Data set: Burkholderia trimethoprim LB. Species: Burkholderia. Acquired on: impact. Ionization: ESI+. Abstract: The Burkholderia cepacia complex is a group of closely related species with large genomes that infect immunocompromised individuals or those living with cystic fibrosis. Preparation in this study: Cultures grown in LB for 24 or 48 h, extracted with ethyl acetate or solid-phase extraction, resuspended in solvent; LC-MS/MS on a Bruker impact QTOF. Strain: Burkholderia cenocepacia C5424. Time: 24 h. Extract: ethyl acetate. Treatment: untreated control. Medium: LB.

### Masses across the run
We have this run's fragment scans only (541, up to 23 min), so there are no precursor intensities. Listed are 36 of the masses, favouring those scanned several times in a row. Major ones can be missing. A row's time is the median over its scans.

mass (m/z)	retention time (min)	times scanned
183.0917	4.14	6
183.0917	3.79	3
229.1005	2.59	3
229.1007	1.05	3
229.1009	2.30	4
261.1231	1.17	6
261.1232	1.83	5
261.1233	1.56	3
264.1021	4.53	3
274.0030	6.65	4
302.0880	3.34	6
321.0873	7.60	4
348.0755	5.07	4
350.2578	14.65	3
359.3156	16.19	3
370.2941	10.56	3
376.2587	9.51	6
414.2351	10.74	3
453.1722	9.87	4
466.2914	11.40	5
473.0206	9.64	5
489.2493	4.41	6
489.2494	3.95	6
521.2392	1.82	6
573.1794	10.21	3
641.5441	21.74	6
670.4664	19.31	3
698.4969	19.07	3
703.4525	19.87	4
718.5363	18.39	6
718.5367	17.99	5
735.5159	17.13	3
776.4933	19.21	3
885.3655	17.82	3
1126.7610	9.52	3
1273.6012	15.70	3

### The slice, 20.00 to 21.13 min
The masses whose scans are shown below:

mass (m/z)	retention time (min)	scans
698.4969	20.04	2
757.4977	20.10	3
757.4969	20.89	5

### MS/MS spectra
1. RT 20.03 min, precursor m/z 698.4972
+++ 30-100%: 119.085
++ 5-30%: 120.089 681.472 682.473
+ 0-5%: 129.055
C42H68NO7+; most likely C42H64O7 as [M+NH4]+. No structure assigned.
Possible structures for C42H64O7 [M+NH4]+ (probability): CCCCCCCCCCCCCCCCCC(=O)OCC(O)C1OC(c2ccc(C)c(C)c2)OC2COC(c3ccc(C)c(C)c3)OC21 0.33; not listed 0.67
Assigned peaks: 119.085 C9H11+; 129.055 C6H9O3+; 681.472 C42H65O7+ (NH3 lost)

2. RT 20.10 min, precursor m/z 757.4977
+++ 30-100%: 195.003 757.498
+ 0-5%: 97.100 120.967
C39H75NaO10P+; most likely C39H75O10P as [M+Na]+. No structure assigned. Likely class: Glycerophospholipids. This scan alone may not settle the call.
Assigned peaks: 195.003 C3H9NaO6P+; 757.498 precursor

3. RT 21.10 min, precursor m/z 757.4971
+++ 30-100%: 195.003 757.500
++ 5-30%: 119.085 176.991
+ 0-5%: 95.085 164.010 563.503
Best ion formula, uncertain: C39H75NaO10P+.
Assigned peaks: 95.085 C7H11+; 119.085 C9H11+; 195.003 C3H9NaO6P+; 757.500 precursor

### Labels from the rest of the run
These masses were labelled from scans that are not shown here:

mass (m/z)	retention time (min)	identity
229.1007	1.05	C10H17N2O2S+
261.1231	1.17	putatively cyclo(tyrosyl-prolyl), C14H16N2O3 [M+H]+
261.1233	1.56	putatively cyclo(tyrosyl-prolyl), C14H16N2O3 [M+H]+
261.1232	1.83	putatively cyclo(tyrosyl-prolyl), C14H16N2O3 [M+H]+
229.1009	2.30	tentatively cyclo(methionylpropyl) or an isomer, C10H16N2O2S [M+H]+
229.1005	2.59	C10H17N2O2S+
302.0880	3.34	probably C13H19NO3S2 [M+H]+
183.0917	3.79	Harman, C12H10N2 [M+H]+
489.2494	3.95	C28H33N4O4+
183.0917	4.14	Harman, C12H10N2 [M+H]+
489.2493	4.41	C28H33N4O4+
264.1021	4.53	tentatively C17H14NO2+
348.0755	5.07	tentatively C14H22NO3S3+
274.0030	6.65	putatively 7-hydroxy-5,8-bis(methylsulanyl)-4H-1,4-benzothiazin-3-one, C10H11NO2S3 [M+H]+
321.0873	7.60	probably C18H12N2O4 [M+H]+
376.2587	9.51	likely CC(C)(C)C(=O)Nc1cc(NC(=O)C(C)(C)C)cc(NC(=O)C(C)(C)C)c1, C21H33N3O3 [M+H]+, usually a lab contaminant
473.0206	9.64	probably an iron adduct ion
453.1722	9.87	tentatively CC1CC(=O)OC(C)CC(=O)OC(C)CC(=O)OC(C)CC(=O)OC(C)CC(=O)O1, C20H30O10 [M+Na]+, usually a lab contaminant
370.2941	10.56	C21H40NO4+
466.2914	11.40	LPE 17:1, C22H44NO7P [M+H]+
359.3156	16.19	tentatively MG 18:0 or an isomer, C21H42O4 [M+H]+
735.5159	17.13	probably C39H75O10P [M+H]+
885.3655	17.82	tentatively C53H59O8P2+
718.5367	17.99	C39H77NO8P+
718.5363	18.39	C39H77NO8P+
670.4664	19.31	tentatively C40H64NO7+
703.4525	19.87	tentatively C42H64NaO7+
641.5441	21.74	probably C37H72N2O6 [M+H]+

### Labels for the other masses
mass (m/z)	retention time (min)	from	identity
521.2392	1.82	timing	probably [2M+H]+ of the molecule that gives 261.1232 (putatively cyclo(tyrosyl-prolyl))
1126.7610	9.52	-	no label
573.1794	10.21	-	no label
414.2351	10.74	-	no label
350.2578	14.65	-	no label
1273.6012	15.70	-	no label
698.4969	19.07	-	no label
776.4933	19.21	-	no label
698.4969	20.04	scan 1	probably C42H64O7 [M+NH4]+
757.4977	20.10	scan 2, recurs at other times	probably C39H75O10P [M+Na]+ (perhaps background, or a peak's tail)
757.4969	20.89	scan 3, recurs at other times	tentatively C39H75NaO10P+ (perhaps background, or a peak's tail)

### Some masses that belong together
- At 1.83 min, 2 masses probably come from one molecule, putatively cyclo(tyrosyl-prolyl) (C14H16N2O3): 261.1232 [M+H]+ and 521.2392 [2M+H]+.